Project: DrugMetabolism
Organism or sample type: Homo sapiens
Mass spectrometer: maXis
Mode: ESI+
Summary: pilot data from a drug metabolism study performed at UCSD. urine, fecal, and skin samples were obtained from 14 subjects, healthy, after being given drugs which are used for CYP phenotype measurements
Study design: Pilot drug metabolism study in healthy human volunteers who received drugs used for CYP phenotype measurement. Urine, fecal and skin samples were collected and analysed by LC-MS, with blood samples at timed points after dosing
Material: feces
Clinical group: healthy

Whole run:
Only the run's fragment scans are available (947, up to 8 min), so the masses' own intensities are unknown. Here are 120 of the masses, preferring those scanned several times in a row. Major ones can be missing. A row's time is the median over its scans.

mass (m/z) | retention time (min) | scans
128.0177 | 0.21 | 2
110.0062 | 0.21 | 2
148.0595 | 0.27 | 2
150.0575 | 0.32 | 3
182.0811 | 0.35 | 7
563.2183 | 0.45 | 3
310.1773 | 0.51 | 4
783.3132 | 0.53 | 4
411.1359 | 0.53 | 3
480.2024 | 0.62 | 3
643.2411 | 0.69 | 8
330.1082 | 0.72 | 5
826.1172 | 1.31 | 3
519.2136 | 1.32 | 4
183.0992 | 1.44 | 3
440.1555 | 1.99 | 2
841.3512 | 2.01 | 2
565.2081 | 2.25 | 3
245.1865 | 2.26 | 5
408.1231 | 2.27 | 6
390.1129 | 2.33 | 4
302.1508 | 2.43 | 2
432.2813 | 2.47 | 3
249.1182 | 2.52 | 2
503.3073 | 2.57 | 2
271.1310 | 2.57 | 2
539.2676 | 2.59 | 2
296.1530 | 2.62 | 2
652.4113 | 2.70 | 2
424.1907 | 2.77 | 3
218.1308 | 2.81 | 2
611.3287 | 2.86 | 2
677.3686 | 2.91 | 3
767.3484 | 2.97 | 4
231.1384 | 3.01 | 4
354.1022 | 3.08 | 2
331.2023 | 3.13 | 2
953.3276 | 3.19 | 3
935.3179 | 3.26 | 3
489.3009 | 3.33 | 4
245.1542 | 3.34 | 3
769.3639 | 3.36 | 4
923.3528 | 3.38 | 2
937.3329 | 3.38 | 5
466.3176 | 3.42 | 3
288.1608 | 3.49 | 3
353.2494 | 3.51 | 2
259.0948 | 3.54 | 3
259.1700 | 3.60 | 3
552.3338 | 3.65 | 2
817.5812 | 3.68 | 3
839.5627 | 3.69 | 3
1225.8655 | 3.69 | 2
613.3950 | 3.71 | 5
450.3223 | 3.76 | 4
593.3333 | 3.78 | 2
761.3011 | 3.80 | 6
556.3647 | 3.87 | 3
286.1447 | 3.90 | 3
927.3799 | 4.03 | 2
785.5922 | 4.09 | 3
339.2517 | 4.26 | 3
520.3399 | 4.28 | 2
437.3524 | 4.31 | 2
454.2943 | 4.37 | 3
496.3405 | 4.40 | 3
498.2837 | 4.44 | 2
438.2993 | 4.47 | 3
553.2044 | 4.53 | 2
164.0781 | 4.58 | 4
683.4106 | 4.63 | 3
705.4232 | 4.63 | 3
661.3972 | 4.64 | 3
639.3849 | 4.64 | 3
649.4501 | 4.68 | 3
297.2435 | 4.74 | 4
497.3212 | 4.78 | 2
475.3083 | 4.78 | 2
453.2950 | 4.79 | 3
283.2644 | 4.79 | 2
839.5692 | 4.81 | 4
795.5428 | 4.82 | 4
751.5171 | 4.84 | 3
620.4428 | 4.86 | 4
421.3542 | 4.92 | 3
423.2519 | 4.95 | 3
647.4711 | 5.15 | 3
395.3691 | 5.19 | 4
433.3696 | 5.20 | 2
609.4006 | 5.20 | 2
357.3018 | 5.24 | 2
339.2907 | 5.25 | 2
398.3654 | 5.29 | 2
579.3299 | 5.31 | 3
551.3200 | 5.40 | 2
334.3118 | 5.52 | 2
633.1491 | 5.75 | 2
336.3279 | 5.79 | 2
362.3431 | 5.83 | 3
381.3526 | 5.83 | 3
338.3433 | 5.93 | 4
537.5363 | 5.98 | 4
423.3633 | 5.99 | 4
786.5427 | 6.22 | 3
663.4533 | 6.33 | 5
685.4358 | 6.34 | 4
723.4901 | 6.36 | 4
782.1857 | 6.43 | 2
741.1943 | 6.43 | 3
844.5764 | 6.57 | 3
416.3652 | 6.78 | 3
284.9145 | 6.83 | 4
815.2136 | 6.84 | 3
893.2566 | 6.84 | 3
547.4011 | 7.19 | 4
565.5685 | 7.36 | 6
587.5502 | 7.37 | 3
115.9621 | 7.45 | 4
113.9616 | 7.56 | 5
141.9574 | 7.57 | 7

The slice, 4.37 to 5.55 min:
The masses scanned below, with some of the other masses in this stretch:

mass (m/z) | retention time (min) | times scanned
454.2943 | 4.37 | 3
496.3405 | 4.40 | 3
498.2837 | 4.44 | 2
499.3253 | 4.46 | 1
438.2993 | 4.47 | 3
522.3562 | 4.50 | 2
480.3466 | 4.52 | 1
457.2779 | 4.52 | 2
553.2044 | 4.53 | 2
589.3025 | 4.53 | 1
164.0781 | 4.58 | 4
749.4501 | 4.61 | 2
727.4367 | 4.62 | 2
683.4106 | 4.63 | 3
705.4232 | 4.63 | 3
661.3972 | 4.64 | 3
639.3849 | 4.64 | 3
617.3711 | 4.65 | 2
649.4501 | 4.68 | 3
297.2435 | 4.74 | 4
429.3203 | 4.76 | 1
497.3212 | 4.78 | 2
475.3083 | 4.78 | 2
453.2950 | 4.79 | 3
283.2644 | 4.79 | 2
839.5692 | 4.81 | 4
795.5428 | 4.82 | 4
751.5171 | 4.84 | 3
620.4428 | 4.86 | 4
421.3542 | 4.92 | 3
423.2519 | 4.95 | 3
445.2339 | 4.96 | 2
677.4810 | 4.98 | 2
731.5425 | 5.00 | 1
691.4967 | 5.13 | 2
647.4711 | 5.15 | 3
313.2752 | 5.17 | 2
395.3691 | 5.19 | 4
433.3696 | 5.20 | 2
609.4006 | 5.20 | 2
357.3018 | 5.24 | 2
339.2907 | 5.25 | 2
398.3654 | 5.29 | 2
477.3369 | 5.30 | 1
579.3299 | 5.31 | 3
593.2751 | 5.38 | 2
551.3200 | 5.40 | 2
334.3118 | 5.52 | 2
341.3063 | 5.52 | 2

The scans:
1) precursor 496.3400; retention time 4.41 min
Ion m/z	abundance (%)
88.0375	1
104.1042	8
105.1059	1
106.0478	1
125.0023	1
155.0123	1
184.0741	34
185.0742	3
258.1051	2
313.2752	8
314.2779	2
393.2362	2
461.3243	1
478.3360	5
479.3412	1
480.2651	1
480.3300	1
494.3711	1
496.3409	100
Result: The ion is C24H51NO7P+. Likely class: Glycerophospholipids.
Fragment ions:
- 496.3409 C24H51NO7P+ (precursor)
- 393.2362 C19H38O6P+

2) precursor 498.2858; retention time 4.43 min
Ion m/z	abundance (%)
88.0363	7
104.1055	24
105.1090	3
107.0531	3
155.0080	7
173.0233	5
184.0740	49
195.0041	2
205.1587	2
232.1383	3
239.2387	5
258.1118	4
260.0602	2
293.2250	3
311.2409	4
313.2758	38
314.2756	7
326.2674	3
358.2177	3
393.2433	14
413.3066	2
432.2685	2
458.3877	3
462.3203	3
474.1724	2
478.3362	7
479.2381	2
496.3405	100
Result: Tentative composition C22H45NO9P+. A better scan would help confirm this.

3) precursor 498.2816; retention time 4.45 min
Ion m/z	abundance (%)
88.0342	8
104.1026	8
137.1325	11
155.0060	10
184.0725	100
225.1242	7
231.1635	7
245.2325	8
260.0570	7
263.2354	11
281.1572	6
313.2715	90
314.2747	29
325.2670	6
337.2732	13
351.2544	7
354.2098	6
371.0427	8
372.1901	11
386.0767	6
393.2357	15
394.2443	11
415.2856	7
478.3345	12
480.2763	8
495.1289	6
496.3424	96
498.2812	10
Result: Tentatively the lipid LPS 16:0 (C22H44NO9P, [M+H]+).
Fragment ions:
- 498.2812 C22H45NO9P+ (precursor)
- 393.2357 C19H38O6P+
- 351.2544 C21H35O4+
- 337.2732 C21H37O3+
- 313.2715 C19H37O3+
- 263.2354 C18H31O+
- 225.1242 C9H22O4P+
- 184.0725 C5H15NO4P+
- 137.1325 C10H17+

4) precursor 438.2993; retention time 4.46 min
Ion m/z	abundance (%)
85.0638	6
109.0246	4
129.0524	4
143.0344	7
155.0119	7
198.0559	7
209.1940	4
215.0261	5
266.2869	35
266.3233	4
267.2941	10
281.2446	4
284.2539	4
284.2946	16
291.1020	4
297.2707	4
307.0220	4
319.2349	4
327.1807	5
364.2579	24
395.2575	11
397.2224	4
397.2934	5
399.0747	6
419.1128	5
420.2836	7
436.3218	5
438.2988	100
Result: Tentative composition C21H45NO6P+.

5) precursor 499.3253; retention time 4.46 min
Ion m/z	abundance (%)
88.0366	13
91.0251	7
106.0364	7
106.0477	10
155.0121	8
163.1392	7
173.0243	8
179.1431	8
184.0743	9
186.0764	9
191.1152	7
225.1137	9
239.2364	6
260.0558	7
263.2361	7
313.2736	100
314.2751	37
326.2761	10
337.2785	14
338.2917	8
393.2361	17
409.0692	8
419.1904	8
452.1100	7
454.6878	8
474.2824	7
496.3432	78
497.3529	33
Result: Unassigned.

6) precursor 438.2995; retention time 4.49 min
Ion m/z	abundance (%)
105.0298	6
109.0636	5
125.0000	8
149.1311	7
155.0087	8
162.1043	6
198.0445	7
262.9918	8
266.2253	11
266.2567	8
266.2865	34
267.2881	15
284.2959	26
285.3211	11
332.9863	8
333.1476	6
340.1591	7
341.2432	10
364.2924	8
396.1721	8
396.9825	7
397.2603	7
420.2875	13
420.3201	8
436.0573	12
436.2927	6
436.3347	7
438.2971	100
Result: The ion is C21H45NO6P+. A better scan would help confirm this.

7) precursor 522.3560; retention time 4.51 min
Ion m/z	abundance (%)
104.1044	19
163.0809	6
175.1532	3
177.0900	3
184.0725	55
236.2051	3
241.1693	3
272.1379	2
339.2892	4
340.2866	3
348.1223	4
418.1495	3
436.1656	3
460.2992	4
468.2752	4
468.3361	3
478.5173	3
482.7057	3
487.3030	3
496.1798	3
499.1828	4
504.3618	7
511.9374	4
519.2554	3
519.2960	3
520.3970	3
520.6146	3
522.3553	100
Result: The ion is C26H53NO7P+. Likely class: Glycerophospholipids.
Fragment ions:
- 522.3553 C26H53NO7P+ (precursor)
- 339.2892 C21H39O3+
- 184.0725 C5H15NO4P+
- 177.0900 C11H13O2+

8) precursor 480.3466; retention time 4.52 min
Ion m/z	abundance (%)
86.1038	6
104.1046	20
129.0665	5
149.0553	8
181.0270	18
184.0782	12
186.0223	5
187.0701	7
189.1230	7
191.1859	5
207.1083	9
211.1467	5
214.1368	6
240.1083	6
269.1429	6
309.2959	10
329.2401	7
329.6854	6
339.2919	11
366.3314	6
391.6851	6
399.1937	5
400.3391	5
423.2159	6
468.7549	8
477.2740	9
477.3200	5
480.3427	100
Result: Tentative composition C24H51NO6P+. A better scan would help confirm this.

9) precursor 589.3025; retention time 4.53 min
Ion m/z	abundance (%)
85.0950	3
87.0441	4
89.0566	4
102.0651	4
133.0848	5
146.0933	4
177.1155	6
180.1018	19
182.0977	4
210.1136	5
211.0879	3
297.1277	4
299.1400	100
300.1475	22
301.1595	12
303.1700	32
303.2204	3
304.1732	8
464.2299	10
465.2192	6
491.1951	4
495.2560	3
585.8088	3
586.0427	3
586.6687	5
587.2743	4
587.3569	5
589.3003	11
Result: C33H41N4O6+; most likely C33H40N4O6 as [M+H]+. No structure assigned. Likely class: Tetrapyrroles and derivatives. A better scan would help confirm this.
Fragment ions:
- 589.3003 C33H41N4O6+ (precursor)
- 491.1951 C26H27N4O6+
- 465.2192 C30H29N2O3+
- 464.2299 C30H30N3O2+
- 303.1700 C17H23N2O3+
- 301.1595 C22H21O+
- 300.1475 C20H18N3+
- 180.1018 C10H14NO2+

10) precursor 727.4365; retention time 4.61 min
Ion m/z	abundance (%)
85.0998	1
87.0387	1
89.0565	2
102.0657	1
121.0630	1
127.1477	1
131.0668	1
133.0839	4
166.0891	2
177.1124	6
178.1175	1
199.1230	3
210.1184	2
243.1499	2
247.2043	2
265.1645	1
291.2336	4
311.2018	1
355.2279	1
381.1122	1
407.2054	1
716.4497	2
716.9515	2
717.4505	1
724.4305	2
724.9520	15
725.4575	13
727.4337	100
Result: Fragments with one fitting formula: 127.1477 C9H19+, 85.0998 C6H13+.

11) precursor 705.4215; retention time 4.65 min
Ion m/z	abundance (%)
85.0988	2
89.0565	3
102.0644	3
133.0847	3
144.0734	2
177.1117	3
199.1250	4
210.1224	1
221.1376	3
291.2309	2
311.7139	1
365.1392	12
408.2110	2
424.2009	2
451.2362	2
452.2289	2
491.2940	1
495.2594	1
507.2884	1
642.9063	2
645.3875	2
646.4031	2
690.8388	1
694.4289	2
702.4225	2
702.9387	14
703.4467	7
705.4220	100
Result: Fragments with one fitting formula: 102.0644 C3H8N3O+.

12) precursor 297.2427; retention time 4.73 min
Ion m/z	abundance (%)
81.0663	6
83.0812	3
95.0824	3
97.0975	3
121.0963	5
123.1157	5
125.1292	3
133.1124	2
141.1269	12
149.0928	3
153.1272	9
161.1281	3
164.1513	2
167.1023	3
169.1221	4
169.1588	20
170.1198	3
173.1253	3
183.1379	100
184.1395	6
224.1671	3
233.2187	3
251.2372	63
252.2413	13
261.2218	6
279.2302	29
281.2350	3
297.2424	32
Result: The ion is C18H33O3+.
Fragment ions:
- 297.2424 C18H33O3+ (precursor)
- 279.2302 C18H31O2+
- 261.2218 C18H29O+
- 251.2372 C17H31O+
- 183.1379 C11H19O2+
- 169.1588 C11H21O+
- 169.1221 C10H17O2+
- 153.1272 C10H17O+
- 141.1269 C9H17O+
- 123.1157 C9H15+

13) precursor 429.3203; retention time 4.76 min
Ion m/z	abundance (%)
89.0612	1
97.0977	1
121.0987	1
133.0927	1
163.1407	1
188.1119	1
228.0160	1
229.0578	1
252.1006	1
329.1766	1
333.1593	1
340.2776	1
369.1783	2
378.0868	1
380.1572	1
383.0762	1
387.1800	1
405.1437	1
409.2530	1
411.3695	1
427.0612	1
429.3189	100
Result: The ion is C24H45O6+. A better scan would help confirm this.

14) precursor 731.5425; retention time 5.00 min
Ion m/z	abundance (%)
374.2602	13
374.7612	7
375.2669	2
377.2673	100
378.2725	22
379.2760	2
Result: The ion is C42H76NaO8+.

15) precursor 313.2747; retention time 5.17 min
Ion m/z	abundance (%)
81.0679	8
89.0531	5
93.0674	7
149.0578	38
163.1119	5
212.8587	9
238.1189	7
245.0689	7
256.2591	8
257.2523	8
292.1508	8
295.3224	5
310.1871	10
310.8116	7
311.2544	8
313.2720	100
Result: Tentative composition C19H37O3+. The call may need more than this one scan.

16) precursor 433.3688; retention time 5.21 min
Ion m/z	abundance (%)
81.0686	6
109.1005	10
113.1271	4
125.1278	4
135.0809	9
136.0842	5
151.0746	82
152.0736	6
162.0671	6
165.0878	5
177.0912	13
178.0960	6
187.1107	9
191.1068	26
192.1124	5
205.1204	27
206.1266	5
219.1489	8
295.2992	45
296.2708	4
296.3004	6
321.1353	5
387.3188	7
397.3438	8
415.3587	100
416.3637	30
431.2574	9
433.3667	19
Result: Tentative composition C28H49O3+.
Fragment ions:
- 433.3667 C28H49O3+ (precursor)
- 415.3587 C28H47O2+
- 397.3438 C28H45O+
- 295.2992 C20H39O+
- 205.1204 C13H17O2+
- 191.1068 C12H15O2+
- 187.1107 C13H15O+
- 177.0912 C11H13O2+
- 151.0746 C9H11O2+
- 135.0809 C9H11O+
- 109.1005 C8H13+
- 81.0686 C6H9+

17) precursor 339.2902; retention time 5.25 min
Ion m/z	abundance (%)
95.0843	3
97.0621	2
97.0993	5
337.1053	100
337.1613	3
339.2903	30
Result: The ion is C21H39O3+. This ion alone may not settle the call. Some main peaks are unassigned, so the spectrum may be mixed.

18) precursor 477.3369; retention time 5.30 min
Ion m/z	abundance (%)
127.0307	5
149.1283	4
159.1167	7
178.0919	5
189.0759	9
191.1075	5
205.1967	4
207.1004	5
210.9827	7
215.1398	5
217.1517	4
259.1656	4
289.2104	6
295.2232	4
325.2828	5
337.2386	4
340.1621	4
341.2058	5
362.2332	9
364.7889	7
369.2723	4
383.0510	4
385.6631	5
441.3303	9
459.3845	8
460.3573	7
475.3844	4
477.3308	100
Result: Tentative composition C30H46NaO3+. This ion alone may not settle the call.

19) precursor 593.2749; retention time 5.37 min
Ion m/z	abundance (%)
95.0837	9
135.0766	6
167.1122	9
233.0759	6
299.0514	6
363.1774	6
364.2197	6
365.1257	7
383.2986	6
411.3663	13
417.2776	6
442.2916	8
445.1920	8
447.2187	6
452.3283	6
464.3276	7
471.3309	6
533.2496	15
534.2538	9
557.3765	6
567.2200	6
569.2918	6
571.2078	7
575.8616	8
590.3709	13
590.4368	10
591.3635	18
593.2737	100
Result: Precursor loses C2H4O2 to 533.2496, C6H10O4 to 447.2187.

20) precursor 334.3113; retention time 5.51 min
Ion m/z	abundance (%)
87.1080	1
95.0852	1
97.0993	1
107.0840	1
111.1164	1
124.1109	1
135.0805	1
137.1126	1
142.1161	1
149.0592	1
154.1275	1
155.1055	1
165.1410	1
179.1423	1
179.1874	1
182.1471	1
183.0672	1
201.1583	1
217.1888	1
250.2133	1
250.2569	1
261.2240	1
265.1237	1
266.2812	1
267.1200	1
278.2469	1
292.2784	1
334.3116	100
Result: Tentative composition C22H40NO+. A better scan would help confirm this.

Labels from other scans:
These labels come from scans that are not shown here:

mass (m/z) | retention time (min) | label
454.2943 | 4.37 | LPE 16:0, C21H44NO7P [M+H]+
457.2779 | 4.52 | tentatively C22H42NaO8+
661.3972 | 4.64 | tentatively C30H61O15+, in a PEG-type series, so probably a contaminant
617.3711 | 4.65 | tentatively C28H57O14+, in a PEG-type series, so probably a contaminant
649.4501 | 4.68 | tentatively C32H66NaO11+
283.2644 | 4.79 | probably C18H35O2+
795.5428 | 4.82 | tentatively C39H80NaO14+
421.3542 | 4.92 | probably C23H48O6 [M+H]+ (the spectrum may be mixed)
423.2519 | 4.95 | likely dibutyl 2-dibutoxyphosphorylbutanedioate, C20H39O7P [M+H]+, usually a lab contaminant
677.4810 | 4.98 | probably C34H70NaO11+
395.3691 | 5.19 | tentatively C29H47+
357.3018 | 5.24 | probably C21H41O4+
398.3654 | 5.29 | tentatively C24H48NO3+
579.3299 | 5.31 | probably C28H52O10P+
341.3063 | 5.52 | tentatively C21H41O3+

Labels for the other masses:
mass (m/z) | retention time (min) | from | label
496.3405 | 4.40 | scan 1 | C24H51NO7P+
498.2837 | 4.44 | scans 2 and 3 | tentatively LPS 16:0, C22H44NO9P [M+H]+
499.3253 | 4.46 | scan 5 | unlabelled
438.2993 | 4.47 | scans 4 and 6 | tentatively C21H45NO6P+
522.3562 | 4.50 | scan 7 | C26H53NO7P+
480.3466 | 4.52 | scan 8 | tentatively C24H51NO6P+
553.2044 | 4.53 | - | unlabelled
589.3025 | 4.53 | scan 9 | probably C33H40N4O6 [M+H]+
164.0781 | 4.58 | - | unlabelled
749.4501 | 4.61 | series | probably a PEG-type polymer or detergent, one of a series with steps of C2H4O
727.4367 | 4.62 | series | probably a PEG-type polymer or detergent, one of a series with steps of C2H4O
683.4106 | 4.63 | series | probably a PEG-type polymer or detergent, one of a series with steps of C2H4O
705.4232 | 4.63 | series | probably a PEG-type polymer or detergent, one of a series with steps of C2H4O
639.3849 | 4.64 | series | probably a PEG-type polymer or detergent, one of a series with steps of C2H4O
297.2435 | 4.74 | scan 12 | C18H33O3+
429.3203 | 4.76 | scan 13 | probably C24H45O6+
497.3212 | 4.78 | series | probably a PEG-type polymer or detergent, one of a series with steps of C2H4O
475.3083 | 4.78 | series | probably a PEG-type polymer or detergent, one of a series with steps of C2H4O
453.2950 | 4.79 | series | probably a PEG-type polymer or detergent, one of a series with steps of C2H4O
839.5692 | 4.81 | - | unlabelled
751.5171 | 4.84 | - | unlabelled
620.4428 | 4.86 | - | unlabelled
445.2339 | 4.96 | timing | probably [M+Na]+ of the molecule that gives 423.2519 (likely dibutyl 2-dibutoxyphosphorylbutanedioate), usually a lab contaminant
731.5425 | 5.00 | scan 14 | C42H76NaO8+
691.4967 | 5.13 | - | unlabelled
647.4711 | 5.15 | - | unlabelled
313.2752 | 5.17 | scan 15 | tentatively C19H37O3+
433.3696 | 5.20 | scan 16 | tentatively C28H49O3+
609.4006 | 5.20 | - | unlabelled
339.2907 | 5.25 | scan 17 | probably C21H39O3+ (the spectrum may be mixed)
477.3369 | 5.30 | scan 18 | tentatively C30H46NaO3+
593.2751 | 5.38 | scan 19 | unlabelled
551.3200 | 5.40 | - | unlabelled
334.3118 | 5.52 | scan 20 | tentatively C22H40NO+

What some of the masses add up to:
- At 4.95 min, 2 masses probably come from one molecule, likely dibutyl 2-dibutoxyphosphorylbutanedioate (C20H39O7P), usually a lab contaminant: 423.2519 [M+H]+ and 445.2339 [M+Na]+.